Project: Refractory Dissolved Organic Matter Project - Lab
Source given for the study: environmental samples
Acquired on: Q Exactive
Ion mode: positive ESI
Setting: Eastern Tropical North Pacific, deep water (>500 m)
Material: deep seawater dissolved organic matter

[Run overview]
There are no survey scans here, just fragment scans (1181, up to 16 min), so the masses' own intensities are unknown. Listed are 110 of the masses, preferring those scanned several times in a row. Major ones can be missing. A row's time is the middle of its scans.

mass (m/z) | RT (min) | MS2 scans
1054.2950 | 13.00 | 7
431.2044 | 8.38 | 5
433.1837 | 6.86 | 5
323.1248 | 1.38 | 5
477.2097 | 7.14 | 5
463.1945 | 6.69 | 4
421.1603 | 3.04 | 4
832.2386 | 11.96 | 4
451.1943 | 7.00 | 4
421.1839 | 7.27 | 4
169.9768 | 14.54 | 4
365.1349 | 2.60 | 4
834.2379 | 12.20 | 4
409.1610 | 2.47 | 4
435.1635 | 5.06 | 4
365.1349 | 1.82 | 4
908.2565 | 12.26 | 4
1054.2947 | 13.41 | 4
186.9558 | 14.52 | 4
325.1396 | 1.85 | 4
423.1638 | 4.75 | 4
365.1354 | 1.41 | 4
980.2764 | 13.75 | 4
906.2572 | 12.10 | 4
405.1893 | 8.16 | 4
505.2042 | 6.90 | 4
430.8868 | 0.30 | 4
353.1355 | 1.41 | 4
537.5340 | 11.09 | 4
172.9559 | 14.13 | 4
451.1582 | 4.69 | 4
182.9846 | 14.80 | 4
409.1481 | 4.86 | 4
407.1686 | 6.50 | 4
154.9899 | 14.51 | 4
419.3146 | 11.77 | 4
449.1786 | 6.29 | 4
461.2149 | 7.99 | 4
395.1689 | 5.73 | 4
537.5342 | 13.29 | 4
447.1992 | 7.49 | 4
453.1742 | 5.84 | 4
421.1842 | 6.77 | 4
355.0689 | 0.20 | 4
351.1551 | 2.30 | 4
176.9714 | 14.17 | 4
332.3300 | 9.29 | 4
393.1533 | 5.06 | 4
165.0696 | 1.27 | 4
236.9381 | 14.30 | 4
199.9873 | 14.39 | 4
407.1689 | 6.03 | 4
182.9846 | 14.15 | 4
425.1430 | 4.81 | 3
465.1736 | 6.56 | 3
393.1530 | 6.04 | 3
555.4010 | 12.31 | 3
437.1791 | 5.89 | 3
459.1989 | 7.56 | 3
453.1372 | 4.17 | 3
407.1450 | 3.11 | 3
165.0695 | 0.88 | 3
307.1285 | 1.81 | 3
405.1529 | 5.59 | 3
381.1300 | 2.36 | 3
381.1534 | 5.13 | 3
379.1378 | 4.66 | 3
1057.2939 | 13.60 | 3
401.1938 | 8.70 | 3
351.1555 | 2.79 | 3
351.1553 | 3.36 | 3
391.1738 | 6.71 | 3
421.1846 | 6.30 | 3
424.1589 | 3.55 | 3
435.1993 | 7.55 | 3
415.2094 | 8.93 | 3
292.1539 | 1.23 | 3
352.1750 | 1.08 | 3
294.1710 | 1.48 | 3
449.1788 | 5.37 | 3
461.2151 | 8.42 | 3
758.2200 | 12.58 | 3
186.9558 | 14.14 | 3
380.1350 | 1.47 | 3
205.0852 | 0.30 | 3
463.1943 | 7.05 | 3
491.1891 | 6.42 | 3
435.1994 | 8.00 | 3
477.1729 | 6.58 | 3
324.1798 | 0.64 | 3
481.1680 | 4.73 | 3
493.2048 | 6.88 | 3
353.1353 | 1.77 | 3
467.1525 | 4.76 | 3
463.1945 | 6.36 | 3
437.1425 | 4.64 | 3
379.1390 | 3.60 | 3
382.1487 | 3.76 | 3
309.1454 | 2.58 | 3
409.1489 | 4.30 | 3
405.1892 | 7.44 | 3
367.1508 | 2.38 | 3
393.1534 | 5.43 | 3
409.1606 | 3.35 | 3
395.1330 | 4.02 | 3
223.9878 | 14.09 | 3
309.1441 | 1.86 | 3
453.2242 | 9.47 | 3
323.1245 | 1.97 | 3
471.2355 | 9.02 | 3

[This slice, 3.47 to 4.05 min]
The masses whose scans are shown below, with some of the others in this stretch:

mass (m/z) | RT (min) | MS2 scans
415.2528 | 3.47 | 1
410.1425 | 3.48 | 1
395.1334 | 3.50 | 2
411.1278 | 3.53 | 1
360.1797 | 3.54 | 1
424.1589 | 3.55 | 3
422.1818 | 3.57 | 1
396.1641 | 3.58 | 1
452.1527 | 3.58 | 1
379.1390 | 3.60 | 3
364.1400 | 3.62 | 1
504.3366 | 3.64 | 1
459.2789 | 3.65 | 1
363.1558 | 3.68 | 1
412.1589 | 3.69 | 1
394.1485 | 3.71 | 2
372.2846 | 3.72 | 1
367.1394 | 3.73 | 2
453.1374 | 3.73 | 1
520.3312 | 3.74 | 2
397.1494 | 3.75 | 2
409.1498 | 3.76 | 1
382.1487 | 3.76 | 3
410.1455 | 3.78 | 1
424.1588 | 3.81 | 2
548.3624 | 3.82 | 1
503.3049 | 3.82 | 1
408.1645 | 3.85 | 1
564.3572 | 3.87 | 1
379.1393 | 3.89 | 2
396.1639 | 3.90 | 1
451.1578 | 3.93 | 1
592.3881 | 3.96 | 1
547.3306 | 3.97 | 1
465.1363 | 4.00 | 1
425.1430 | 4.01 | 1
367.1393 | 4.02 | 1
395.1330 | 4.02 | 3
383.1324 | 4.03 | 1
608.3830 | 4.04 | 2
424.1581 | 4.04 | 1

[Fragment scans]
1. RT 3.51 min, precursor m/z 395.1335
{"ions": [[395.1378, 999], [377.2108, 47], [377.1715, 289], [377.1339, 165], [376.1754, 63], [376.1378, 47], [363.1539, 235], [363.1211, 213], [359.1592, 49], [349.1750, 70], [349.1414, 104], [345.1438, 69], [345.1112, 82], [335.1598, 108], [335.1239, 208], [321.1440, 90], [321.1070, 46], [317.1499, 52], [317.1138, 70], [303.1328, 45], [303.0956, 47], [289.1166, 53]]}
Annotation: Tentative composition C19H23O9+. A better scan would help confirm this.

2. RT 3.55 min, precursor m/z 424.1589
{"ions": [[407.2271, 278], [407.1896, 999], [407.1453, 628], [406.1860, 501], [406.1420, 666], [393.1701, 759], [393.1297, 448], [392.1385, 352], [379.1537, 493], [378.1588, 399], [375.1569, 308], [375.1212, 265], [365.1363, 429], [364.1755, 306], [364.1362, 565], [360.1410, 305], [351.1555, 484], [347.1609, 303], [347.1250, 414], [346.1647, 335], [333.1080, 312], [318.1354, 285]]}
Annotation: Tentative composition C20H26NO9+.

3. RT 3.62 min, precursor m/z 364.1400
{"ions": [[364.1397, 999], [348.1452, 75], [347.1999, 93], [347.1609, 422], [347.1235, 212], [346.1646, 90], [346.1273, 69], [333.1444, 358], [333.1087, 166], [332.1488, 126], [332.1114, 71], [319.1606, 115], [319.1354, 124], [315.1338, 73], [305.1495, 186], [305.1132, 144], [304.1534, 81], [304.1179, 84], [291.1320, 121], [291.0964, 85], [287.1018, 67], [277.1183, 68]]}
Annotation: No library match. No confident formula. Neutral losses: C2H4O2 to 304.1179.

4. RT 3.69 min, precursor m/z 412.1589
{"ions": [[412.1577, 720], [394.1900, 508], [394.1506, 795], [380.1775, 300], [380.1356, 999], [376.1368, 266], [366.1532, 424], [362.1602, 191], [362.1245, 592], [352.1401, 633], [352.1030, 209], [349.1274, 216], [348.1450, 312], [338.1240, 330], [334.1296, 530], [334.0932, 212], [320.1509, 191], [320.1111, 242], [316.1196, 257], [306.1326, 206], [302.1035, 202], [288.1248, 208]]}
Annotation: Tentative composition C19H26NO9+. This ion alone may not settle the call.

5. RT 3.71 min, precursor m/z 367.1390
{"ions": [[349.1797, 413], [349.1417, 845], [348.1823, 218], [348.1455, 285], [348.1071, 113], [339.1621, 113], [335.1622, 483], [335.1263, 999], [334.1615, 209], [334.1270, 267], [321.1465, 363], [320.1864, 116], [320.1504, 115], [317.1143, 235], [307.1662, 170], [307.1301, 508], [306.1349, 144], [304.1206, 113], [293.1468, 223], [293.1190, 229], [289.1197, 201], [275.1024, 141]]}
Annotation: Reads as metal adduct ion.

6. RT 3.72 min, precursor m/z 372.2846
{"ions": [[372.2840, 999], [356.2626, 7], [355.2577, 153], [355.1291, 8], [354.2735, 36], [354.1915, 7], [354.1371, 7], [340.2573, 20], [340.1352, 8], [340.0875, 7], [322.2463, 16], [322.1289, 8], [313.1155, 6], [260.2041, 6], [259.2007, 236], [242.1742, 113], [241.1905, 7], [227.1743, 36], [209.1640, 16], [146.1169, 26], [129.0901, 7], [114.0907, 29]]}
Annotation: Ion C19H38N3O4+, likely [M+H]+ of C19H37N3O4; structure open.
Peak assignments: m/z 114.0907 C6H12NO+; m/z 146.1169 C7H16NO2+; m/z 209.1640 C12H21N2O+; m/z 227.1743 C12H23N2O2+; m/z 242.1742 C13H24NO3+; m/z 259.2007 C13H27N2O3+; m/z 322.2463 C18H32N3O2+; m/z 340.2573 C18H34N3O3+ (loss of CH4O); m/z 354.2735 C19H36N3O3+ (loss of H2O); m/z 355.2577 C19H35N2O4+ (loss of NH3); m/z 372.2840 C19H38N3O4+ (precursor)
Candidates for C19H37N3O4 [M+H]+, with the chance of each: COC(=O)CCCCCNC(=O)CCCCCNC(=O)CCCCCN (in silico), p=21%; something else, p=79%

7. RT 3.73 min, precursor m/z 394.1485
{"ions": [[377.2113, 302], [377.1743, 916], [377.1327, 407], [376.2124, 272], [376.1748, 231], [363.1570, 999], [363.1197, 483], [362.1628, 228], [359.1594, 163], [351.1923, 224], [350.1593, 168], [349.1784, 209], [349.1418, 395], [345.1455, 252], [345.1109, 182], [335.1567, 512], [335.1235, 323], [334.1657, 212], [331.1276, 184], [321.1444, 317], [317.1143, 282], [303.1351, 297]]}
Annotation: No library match. No confident formula.

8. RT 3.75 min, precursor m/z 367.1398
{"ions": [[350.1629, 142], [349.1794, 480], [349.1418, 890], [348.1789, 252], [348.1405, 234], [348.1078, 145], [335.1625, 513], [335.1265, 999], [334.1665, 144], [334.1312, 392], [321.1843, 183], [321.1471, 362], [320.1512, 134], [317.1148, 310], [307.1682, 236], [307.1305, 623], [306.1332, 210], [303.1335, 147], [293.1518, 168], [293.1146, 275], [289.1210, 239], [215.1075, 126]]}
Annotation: Reads as metal adduct ion.

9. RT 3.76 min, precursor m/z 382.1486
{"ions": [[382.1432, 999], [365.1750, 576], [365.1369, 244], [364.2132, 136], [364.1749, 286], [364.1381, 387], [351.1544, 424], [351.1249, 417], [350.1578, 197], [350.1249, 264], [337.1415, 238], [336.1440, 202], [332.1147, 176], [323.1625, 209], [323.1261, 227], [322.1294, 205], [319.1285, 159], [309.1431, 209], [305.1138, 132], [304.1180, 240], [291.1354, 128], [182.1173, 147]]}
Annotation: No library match. No confident formula. Neutral losses: H2O to 364.1381.

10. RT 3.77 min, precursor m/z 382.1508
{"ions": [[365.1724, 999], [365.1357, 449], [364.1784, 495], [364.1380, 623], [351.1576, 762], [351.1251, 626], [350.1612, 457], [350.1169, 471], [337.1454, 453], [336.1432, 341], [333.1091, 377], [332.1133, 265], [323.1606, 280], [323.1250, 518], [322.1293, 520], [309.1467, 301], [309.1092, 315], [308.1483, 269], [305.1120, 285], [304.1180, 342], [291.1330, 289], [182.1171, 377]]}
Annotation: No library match. No confident formula. Neutral losses: C2H4O2 to 322.1293.

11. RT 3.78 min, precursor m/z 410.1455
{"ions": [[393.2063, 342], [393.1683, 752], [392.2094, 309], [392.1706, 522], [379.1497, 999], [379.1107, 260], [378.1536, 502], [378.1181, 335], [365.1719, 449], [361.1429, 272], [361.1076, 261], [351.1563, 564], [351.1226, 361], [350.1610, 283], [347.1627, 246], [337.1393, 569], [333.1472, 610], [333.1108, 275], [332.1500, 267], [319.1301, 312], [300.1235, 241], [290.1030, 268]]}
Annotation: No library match. No confident formula. Neutral losses: CH4O to 378.1181.

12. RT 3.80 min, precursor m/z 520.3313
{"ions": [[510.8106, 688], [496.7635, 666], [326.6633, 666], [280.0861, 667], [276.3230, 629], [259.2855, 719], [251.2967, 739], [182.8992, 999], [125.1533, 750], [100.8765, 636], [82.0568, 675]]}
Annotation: Tentative composition C22H50NO12+. A better scan would help confirm this.

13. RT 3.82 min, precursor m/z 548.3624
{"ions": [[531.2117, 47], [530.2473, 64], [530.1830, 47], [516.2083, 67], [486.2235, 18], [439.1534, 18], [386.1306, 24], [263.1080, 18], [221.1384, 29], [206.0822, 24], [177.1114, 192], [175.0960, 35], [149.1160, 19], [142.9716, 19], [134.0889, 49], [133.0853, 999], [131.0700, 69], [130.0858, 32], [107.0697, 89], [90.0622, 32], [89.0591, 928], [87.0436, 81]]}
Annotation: Ion C24H54NO12+, likely [M+NH4]+ of C24H50O12; structure open.
Peak assignments: m/z 87.0436 C4H7O2+; m/z 89.0591 C4H9O2+; m/z 107.0697 C4H11O3+; m/z 131.0700 C6H11O3+; m/z 133.0853 C6H13O3+; m/z 177.1114 C8H17O4+
Candidates for C24H50O12 [M+NH4]+, with the chance of each: CCOCCOCCOCCOCCOCCOCCOCCOCCOCCOCCOCCO (in silico), p=13%; something else, p=87%

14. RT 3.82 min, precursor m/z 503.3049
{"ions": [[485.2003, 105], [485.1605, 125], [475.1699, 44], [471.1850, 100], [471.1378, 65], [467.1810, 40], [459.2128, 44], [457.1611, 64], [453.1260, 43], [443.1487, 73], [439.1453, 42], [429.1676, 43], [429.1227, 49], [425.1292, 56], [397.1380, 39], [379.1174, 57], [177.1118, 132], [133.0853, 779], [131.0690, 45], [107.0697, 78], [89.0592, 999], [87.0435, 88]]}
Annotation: [M+H]+ of C22H46O12, probably undecaethylene glycol, OCCOCCOCCOCCOCCOCCOCCOCCOCCOCCOCCO. A better scan would help confirm this.
Peak assignments: m/z 87.0435 C4H7O2+; m/z 89.0592 C4H9O2+; m/z 107.0697 C4H11O3+; m/z 131.0690 C6H11O3+; m/z 133.0853 C6H13O3+; m/z 177.1118 C8H17O4+
Candidates for C22H46O12 [M+H]+, with the chance of each: undecaethylene glycol, OCCOCCOCCOCCOCCOCCOCCOCCOCCOCCOCCO, p=78%; something else, p=22%

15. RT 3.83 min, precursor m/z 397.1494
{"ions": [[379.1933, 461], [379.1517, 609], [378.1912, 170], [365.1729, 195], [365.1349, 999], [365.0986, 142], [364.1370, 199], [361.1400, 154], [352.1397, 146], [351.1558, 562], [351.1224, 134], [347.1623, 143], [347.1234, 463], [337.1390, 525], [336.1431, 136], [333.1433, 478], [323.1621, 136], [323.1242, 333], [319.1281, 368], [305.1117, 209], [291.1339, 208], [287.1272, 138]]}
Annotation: Reads as metal adduct ion.

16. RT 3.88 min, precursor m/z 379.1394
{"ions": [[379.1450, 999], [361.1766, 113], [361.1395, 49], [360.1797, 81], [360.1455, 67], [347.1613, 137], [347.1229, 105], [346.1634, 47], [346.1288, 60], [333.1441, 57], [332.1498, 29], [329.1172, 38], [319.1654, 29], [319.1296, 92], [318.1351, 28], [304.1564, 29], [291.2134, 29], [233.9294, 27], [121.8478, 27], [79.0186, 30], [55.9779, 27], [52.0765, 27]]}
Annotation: Tentative composition C19H23O8+. A better scan would help confirm this.

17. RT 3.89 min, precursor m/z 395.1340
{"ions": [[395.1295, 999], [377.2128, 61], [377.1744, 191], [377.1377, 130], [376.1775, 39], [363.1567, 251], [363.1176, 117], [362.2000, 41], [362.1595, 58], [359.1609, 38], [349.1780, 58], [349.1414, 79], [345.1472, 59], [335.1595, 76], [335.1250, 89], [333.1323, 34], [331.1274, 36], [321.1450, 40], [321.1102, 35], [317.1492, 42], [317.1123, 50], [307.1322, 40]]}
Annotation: Tentative composition C19H23O9+. A better scan would help confirm this.

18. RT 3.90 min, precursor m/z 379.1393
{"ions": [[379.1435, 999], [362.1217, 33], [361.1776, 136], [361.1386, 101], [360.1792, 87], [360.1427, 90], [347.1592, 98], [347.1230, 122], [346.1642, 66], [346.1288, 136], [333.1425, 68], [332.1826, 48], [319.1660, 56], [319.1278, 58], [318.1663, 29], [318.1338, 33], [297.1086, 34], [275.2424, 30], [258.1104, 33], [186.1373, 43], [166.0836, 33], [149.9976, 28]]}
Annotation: Tentative composition C19H23O8+. A better scan would help confirm this.

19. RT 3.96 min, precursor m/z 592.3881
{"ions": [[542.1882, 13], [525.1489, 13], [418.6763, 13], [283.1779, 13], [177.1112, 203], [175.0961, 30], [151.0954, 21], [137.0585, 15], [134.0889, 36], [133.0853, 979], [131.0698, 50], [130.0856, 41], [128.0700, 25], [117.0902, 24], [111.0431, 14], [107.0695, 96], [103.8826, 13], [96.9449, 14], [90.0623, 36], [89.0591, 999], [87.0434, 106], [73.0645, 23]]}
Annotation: Ion C26H58NO13+, likely [M+NH4]+ of C26H54O13; structure open.
Peak assignments: m/z 87.0434 C4H7O2+; m/z 89.0591 C4H9O2+; m/z 107.0695 C4H11O3+; m/z 131.0698 C6H11O3+; m/z 133.0853 C6H13O3+; m/z 177.1112 C8H17O4+
Candidates for C26H54O13 [M+NH4]+, with the chance of each: CCOCCOCCOCCOCCOCCOCCOCCOCCOCCOCCOCCOCCO, p=43%; OCCOCCOCCOCCOCCOCCCCOCCOCCOCCOCCOCCOCCO, p=5%; something else, p=52%

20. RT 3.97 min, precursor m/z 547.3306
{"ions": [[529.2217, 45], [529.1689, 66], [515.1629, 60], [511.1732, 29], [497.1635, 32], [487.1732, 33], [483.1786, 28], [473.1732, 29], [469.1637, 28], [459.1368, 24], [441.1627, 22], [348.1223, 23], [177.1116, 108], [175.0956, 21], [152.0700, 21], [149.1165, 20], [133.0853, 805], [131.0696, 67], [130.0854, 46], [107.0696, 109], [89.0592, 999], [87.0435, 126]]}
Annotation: [M+H]+ of C24H50O13, probably dodecaethylene glycol, OCCOCCOCCOCCOCCOCCOCCOCCOCCOCCOCCOCCO. Class: Organooxygen compounds.
Peak assignments: m/z 87.0435 C4H7O2+; m/z 89.0592 C4H9O2+; m/z 107.0696 C4H11O3+; m/z 131.0696 C6H11O3+; m/z 133.0853 C6H13O3+; m/z 177.1116 C8H17O4+
Candidates for C24H50O13 [M+H]+, with the chance of each: dodecaethylene glycol, OCCOCCOCCOCCOCCOCCOCCOCCOCCOCCOCCOCCO, p=81%; something else, p=19%

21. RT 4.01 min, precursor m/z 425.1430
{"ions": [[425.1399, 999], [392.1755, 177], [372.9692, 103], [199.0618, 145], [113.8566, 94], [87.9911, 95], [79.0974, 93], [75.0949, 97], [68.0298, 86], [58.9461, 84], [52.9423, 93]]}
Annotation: Tentative composition C20H25O10+. A better scan would help confirm this.

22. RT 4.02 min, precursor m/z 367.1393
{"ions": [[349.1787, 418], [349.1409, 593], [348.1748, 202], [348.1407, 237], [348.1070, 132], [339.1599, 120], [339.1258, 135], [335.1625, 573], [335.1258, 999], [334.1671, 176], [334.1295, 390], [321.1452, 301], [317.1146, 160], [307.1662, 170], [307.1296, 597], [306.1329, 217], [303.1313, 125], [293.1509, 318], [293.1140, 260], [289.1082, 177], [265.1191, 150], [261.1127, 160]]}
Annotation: Reads as metal adduct ion.

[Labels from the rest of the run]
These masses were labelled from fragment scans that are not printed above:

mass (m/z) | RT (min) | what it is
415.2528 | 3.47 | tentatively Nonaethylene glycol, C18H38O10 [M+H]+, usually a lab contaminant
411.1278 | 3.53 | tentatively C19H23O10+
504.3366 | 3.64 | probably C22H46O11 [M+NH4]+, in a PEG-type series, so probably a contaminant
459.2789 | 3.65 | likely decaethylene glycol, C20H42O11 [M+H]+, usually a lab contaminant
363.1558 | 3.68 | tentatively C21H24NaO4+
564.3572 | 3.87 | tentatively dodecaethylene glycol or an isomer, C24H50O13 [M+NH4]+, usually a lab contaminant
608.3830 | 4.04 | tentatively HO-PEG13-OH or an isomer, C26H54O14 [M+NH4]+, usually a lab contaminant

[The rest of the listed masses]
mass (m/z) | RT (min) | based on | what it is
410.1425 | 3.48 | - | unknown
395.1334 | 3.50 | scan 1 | tentatively C19H23O9+
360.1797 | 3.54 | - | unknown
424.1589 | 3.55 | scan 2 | tentatively C20H26NO9+
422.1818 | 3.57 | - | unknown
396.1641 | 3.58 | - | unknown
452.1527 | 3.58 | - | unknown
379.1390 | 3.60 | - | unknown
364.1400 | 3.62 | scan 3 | unknown
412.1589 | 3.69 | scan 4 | tentatively C19H26NO9+
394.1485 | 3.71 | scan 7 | unknown
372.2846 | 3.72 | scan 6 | probably C19H37N3O4 [M+H]+
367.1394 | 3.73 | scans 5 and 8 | probably a metal adduct ion
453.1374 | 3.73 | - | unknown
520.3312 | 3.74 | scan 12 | tentatively C22H50NO12+, in a PEG-type series, so probably a contaminant
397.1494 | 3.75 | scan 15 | probably a metal adduct ion
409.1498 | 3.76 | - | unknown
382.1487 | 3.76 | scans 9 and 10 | unknown
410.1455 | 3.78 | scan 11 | unknown
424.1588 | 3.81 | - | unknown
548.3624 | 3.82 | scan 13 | probably C24H50O12 [M+NH4]+, in a PEG-type series, so probably a contaminant
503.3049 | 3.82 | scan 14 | likely undecaethylene glycol, C22H46O12 [M+H]+, usually a lab contaminant
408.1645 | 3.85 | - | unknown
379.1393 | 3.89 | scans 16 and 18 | tentatively C19H23O8+
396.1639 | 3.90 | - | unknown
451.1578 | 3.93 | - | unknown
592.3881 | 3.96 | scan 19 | probably C26H54O13 [M+NH4]+, in a PEG-type series, so probably a contaminant
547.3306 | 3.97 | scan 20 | likely dodecaethylene glycol, C24H50O13 [M+H]+, usually a lab contaminant
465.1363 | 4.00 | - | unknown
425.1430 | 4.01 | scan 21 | tentatively C20H25O10+
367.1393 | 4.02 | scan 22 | probably a metal adduct ion
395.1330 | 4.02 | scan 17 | tentatively C19H23O9+
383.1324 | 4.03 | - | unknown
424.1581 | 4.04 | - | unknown